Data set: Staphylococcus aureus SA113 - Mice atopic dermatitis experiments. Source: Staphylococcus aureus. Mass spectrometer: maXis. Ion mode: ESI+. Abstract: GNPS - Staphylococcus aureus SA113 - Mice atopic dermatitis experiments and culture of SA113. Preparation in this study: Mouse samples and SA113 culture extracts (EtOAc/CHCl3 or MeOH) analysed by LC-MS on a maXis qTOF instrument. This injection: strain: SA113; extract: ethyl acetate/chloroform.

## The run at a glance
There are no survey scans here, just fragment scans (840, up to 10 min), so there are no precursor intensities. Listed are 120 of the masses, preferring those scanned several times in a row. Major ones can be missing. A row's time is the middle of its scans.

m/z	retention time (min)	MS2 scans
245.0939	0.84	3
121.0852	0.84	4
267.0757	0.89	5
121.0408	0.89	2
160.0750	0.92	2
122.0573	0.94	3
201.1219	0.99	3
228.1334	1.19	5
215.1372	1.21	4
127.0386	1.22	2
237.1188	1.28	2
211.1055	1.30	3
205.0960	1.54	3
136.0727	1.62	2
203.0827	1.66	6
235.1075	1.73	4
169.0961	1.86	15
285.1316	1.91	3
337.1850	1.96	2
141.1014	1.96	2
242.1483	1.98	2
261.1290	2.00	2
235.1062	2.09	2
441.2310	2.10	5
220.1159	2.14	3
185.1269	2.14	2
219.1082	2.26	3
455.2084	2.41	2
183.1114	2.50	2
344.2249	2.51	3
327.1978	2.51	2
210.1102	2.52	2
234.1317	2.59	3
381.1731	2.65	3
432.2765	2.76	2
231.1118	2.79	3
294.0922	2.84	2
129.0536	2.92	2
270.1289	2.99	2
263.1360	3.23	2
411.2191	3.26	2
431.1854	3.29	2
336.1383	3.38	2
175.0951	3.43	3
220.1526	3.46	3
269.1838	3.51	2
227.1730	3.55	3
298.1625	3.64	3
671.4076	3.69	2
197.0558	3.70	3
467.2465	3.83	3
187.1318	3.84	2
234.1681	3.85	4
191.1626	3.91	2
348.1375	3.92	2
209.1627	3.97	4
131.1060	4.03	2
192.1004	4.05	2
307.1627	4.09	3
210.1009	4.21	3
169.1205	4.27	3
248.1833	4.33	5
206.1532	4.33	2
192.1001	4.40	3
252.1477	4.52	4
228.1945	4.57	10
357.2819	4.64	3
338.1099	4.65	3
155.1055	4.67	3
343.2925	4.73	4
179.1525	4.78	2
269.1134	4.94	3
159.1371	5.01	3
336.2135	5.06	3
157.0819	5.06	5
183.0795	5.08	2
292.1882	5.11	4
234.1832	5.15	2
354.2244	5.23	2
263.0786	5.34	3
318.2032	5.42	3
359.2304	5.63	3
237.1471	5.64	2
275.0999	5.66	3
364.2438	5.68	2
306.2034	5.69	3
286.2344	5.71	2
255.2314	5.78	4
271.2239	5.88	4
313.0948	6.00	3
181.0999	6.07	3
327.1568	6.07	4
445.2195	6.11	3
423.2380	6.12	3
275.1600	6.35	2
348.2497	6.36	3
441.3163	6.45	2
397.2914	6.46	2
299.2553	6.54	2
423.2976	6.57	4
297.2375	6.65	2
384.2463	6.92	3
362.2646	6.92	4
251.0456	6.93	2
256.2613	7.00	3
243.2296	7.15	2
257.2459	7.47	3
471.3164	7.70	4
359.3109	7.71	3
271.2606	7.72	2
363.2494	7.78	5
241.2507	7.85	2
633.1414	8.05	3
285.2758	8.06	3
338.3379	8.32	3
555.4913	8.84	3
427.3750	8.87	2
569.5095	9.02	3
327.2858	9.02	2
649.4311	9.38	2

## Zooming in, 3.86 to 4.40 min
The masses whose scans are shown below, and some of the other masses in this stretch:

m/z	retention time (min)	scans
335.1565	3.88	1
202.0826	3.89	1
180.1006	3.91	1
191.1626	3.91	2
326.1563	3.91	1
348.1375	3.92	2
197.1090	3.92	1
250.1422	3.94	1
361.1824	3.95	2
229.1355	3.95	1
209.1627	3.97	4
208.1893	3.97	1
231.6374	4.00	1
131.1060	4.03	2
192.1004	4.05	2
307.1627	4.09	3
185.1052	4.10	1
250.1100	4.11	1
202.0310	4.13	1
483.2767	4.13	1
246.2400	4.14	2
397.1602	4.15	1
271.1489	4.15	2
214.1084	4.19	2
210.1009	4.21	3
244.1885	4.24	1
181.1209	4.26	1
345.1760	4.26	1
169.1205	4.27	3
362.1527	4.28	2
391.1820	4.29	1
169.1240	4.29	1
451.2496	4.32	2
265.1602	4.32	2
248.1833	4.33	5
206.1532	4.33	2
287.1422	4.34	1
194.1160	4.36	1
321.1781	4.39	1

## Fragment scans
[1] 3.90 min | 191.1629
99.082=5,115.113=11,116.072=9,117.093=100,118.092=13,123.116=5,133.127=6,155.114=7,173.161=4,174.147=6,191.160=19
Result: C10H23O3+; most likely C10H22O3 as [M+H]+. No structure assigned. Likely class: Organooxygen compounds.
Peak formulas, by exact mass:
  99.082 C6H11O+
  115.113 C7H15O+ (C3H8O2 lost)
  117.093 C6H13O2+ (C4H10O lost)
  123.116 C9H15+
Ranked candidates for C10H22O3 [M+H]+:
  3-(3-butoxypropoxy)propan-1-ol, CCCCOCCCOCCCO (in silico) 0.07
  1-(1-butoxypropan-2-yloxy)propan-2-ol, CCCCOCC(C)OCC(C)O 0.04
  1-(2-butoxypropoxy)propan-2-ol, CCCCOC(C)COCC(C)O 0.03
  not listed 0.86

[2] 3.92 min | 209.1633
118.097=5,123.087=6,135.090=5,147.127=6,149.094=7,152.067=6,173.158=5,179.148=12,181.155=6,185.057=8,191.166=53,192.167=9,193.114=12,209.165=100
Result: The ion is C12H21N2O+. A better scan would help confirm this.

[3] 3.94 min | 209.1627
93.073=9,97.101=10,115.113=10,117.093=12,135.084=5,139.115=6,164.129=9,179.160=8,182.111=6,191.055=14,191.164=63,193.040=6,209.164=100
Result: The ion is C12H21N2O+. A better scan would help confirm this.

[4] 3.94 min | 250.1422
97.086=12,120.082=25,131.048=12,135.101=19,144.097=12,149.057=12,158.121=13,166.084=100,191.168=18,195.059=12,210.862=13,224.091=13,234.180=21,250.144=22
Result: Best ion formula, uncertain: C14H20NO3+. Some main peaks are unassigned, so the spectrum may be mixed.

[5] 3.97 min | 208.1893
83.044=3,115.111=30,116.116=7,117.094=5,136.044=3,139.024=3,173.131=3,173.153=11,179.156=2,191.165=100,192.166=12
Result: Appears at about the same time as scan 1, and the two masses fit one molecule, C10H22O3, as [M+H]+ there and [M+NH4]+ here. That would make the ion C10H26NO3+.
Peak formulas, by exact mass:
  115.111 C7H15O+
  173.153 C10H21O2+ (H2O + NH3 lost)
  191.165 C10H23O3+ (NH3 lost)

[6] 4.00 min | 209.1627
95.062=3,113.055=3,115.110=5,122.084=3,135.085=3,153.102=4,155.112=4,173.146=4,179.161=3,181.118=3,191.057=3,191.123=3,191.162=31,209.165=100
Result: The ion is C12H21N2O+. A better scan would help confirm this.

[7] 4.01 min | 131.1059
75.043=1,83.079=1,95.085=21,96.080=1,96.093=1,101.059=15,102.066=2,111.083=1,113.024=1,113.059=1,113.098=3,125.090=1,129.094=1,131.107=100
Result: C7H15O2+; most likely C7H14O2 as [M+H]+. No structure assigned.
Peak formulas, by exact mass:
  95.085 C7H11+ (2 H2O lost)
  101.059 C5H9O2+ (C2H6 lost)
  113.098 C7H13O+ (H2O lost)
  131.107 C7H15O2+ precursor
Ranked candidates for C7H14O2 [M+H]+:
  CCC(C)CCC(=O)O 0.05
  5-methylhexanoic acid, CC(C)CCCC(=O)O 0.04
  Heptanoate, CCCCCCC(=O)O 0.04
  not listed 0.87

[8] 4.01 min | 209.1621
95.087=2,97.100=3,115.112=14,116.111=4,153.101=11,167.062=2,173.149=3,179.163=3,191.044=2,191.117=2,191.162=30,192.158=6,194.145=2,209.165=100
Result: The ion is C12H21N2O+. A better scan would help confirm this.

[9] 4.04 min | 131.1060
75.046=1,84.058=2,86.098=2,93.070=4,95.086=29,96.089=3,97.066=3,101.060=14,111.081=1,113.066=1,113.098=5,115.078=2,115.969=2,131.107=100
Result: C7H15O2+; most likely C7H14O2 as [M+H]+. No structure assigned.
Peak formulas, by exact mass:
  75.046 C3H7O2+ (C4H8 lost)
  95.086 C7H11+ (2 H2O lost)
  97.066 C6H9O+
  101.060 C5H9O2+ (C2H6 lost)
  113.098 C7H13O+ (H2O lost)
  131.107 C7H15O2+ precursor
Ranked candidates for C7H14O2 [M+H]+:
  CCC(C)CCC(=O)O 0.05
  5-methylhexanoic acid, CC(C)CCCC(=O)O 0.04
  Heptanoate, CCCCCCC(=O)O 0.04
  not listed 0.87

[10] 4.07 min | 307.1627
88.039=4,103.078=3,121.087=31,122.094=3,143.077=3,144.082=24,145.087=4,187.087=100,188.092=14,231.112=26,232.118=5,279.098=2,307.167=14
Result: C16H23N2O4+; most likely C16H22N2O4 as [M+H]+. No structure assigned. Likely class: Indoles and derivatives.
Peak formulas, by exact mass:
  121.087 C5H13O3+ (C11H10N2O lost)
  144.082 C10H10N+ (C6H13NO4 lost)
  187.087 C11H11N2O+ (C5H12O3 lost)
  231.112 C13H15N2O2+ (C3H8O2 lost)
  307.167 C16H23N2O4+ precursor
Ranked candidates for C16H22N2O4 [M+H]+:
  COCCOCCOC(=O)NCCc1c[nH]c2ccccc12 (in silico) 0.16
  not listed 0.84

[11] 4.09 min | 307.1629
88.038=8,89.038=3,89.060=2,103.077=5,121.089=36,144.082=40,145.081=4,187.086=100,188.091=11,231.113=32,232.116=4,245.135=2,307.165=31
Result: C16H23N2O4+; most likely C16H22N2O4 as [M+H]+. No structure assigned. Likely class: Indoles and derivatives.
Peak formulas, by exact mass:
  88.038 C3H6NO2+
  103.077 C5H11O2+
  144.082 C10H10N+ (C6H13NO4 lost)
  187.086 C11H11N2O+ (C5H12O3 lost)
  231.113 C13H15N2O2+ (C3H8O2 lost)
  307.165 C16H23N2O4+ precursor
Ranked candidates for C16H22N2O4 [M+H]+:
  COCCOCCOC(=O)NCCc1c[nH]c2ccccc12 (in silico) 0.16
  not listed 0.84

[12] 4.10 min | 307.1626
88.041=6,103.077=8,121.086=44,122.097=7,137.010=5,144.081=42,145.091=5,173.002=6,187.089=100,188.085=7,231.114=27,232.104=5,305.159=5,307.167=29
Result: C16H23N2O4+; most likely C16H22N2O4 as [M+H]+. No structure assigned.
Peak formulas, by exact mass:
  88.041 C3H6NO2+
  103.077 C5H11O2+
  121.086 C5H13O3+ (C11H10N2O lost)
  122.097 C8H12N+ (C8H11NO4 lost)
  144.081 C10H10N+ (C6H13NO4 lost)
  187.089 C11H11N2O+ (C5H12O3 lost)
  231.114 C13H15N2O2+ (C3H8O2 lost)
  307.167 C16H23N2O4+ precursor
Ranked candidates for C16H22N2O4 [M+H]+:
  COCCOCCOC(=O)NCCc1c[nH]c2ccccc12 (in silico) 0.16
  not listed 0.84

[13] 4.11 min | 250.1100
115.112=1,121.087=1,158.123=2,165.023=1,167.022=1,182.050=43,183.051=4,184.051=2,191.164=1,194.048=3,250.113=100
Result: Precursor loses C5H8 to 182.050. Tentative formulas, best first: C10H20NO4S+ 0.10. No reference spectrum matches.

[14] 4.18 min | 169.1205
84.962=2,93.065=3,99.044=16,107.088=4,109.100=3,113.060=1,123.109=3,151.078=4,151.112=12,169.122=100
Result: C10H17O2+; most likely C10H16O2 as [M+H]+. No structure assigned.
Peak formulas, by exact mass:
  99.044 C5H7O2+ (C5H10 lost)
  109.100 C8H13+ (C2H4O2 lost)
  113.060 C6H9O2+ (C4H8 lost)
  151.112 C10H15O+ (H2O lost)
  169.122 C10H17O2+ precursor

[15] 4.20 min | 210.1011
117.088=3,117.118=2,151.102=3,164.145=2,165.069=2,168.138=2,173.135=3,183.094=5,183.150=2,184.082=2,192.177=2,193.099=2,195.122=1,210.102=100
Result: Best ion formula, uncertain: C13H12N3+. A better scan would help confirm this.

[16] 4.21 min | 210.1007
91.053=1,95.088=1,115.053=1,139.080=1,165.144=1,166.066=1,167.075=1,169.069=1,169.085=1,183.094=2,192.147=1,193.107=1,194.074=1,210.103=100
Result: Best ion formula, uncertain: C13H12N3+.

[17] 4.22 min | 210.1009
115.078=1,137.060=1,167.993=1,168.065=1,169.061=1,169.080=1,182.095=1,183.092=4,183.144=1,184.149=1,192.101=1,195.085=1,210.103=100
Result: C13H12N3+; most likely C13H11N3 as [M+H]+. No structure assigned.

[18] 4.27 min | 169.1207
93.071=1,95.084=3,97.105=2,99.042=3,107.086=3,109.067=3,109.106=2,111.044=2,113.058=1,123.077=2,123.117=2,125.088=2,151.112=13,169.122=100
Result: C10H17O2+; most likely C10H16O2 as [M+H]+. No structure assigned. A better scan would help confirm this.
Peak formulas, by exact mass:
  93.071 C7H9+ (C3H8O2 lost)
  107.086 C8H11+ (C2H6O2 lost)
  111.044 C6H7O2+ (C4H10 lost)
  123.117 C9H15+ (CH2O2 lost)
  151.112 C10H15O+ (H2O lost)
  169.122 C10H17O2+ precursor
Ranked candidates for C10H16O2 [M+H]+:
  2-hydroxy-3-(2-methylbutyl)cyclopent-2-en-1-one, CCC(C)CC1=C(O)C(=O)CC1 0.06
  6-ethyl-2-propan-2-yl-2,3-dihydropyran-4-one, CCC1=CC(=O)CC(C(C)C)O1 0.04
  not listed 0.90

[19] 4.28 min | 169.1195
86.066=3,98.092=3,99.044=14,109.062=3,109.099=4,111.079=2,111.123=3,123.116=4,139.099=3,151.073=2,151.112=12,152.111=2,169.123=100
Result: C10H17O2+; most likely C10H16O2 as [M+H]+. No structure assigned.
Peak formulas, by exact mass:
  99.044 C5H7O2+ (C5H10 lost)
  111.079 C7H11O+ (C3H6O lost)
  123.116 C9H15+ (CH2O2 lost)
  151.112 C10H15O+ (H2O lost)
  169.123 C10H17O2+ precursor

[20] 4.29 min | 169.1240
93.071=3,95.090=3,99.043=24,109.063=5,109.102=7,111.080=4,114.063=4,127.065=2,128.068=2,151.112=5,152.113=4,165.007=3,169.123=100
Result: Fragments with one fitting formula: 109.102 C8H13+, 93.071 C7H9+. No formula scored well. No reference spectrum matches.

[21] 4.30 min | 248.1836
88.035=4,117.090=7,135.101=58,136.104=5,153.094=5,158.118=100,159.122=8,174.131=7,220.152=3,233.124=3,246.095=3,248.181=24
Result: C12H26NO4+; most likely C12H25NO4 as [M+H]+. No structure assigned. Likely class: Carboxylic acids and derivatives.
Peak formulas, by exact mass:
  117.090 C6H13O2+ (C6H13NO2 lost)
  135.101 C6H15O3+ (C6H11NO lost)
  158.118 C8H16NO2+ (C4H10O2 lost)

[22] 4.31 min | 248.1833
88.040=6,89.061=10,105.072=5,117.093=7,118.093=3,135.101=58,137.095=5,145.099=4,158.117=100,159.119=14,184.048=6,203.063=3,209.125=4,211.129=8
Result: Fragments with one fitting formula: 135.101 C6H15O3+, 88.040 C3H6NO2+. Tentative formulas, best first: C12H26NO4+ 0.39. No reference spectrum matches.

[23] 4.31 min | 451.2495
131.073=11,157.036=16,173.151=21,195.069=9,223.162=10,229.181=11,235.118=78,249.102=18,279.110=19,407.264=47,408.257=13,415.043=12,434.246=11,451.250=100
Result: Best ion formula, uncertain: C21H39O10+. Another ion of the same compound would help confirm this.
Peak formulas, by exact mass:
  229.181 C13H25O3+
  235.118 C10H19O6+
  279.110 C11H19O8+ (C10H20O2 lost)
  407.264 C20H39O8+ (CO2 lost)
  451.250 C21H39O10+ precursor

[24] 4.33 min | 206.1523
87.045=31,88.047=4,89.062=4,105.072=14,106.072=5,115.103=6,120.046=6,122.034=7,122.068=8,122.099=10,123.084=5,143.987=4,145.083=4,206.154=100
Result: Fragments with one fitting formula: 89.062 C4H9O2+, 87.045 C4H7O2+. No formula scored well. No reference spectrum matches.

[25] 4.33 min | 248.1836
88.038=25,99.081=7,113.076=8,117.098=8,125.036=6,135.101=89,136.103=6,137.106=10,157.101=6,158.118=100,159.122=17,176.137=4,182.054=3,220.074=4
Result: Tentative formulas, best first: C12H26NO4+ 0.67. If C12H26NO4+: assigned product ions: 158.118 C8H16NO2+, 135.101 C6H15O3+, 99.081 C6H11O+. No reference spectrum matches.

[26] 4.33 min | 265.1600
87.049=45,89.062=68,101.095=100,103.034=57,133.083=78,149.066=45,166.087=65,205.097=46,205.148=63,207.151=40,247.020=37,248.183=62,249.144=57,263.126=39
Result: The ion at 133.083 would be the monomer if this is a proton-bound dimer. No formula scored well. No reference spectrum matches.

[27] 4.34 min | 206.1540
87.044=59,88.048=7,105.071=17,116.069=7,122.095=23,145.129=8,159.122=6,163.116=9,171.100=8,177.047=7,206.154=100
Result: Fragments with one fitting formula: 105.071 C8H9+. No formula scored well. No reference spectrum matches.

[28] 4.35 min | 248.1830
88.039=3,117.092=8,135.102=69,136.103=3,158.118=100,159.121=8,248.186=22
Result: C12H26NO4+; most likely C12H25NO4 as [M+H]+. No structure assigned. Likely class: Carboxylic acids and derivatives.
Peak formulas, by exact mass:
  117.092 C6H13O2+ (C6H13NO2 lost)
  135.102 C6H15O3+ (C6H11NO lost)
  158.118 C8H16NO2+ (C4H10O2 lost)
  248.186 C12H26NO4+ precursor

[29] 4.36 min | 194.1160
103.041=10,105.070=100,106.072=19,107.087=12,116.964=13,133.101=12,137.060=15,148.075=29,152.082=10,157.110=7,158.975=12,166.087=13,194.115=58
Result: Precursor loses C2H4 to 166.087, C2H6O to 148.075. Tentative formulas, best first: C11H16NO2+ 0.76. The first would be C11H15NO2 as [M+H]+. If C11H16NO2+: peaks explained: 166.087 C9H12NO2+, 148.075 C9H10NO+, 137.060 C8H9O2+, 133.101 C10H13+, 107.087 C8H11+, 105.070 C8H9+. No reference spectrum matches.

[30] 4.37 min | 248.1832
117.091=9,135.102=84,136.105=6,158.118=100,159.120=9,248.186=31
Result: C12H26NO4+; most likely C12H25NO4 as [M+H]+. No structure assigned. Likely class: Carboxylic acids and derivatives.
Peak formulas, by exact mass:
  117.091 C6H13O2+ (C6H13NO2 lost)
  135.102 C6H15O3+ (C6H11NO lost)
  158.118 C8H16NO2+ (C4H10O2 lost)
  248.186 C12H26NO4+ precursor

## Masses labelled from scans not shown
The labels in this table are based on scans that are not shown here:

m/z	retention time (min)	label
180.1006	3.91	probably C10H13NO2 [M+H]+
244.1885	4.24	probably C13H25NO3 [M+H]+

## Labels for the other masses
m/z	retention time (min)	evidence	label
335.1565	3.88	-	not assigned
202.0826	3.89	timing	probably [M+Na]+ of the molecule that gives 180.1006 (C10H13NO2)
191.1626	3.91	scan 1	probably C10H22O3 [M+H]+
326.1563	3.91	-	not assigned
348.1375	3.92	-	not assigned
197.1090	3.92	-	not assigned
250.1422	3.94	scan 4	tentatively C14H20NO3+ (the spectrum may be mixed)
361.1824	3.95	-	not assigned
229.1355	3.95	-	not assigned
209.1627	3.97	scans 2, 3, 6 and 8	probably C12H21N2O+
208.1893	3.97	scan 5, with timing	probably [M+NH4]+ of the molecule that gives 191.1626 (C10H22O3)
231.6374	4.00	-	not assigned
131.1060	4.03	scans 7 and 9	probably C7H14O2 [M+H]+
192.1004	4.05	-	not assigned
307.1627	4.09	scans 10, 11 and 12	probably C16H22N2O4 [M+H]+
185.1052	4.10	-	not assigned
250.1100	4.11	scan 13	not assigned
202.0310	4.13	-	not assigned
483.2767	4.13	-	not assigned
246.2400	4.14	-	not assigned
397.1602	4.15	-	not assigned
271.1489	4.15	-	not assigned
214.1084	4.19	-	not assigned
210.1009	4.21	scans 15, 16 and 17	probably C13H11N3 [M+H]+
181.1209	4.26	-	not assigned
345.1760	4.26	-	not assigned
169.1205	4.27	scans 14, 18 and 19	probably C10H16O2 [M+H]+
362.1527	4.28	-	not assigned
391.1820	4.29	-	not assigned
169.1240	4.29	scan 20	not assigned
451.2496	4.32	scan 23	tentatively C21H39O10+
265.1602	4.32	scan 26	not assigned
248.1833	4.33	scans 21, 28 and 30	probably C12H25NO4 [M+H]+
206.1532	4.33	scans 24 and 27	not assigned
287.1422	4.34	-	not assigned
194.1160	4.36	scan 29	not assigned
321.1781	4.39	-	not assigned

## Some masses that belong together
- At 3.91 min, 2 masses probably come from one molecule, C10H13NO2: 180.1006 [M+H]+ and 202.0826 [M+Na]+.
- At 3.91 min, 2 masses probably come from one molecule, C10H22O3: 191.1626 [M+H]+ and 208.1893 [M+NH4]+.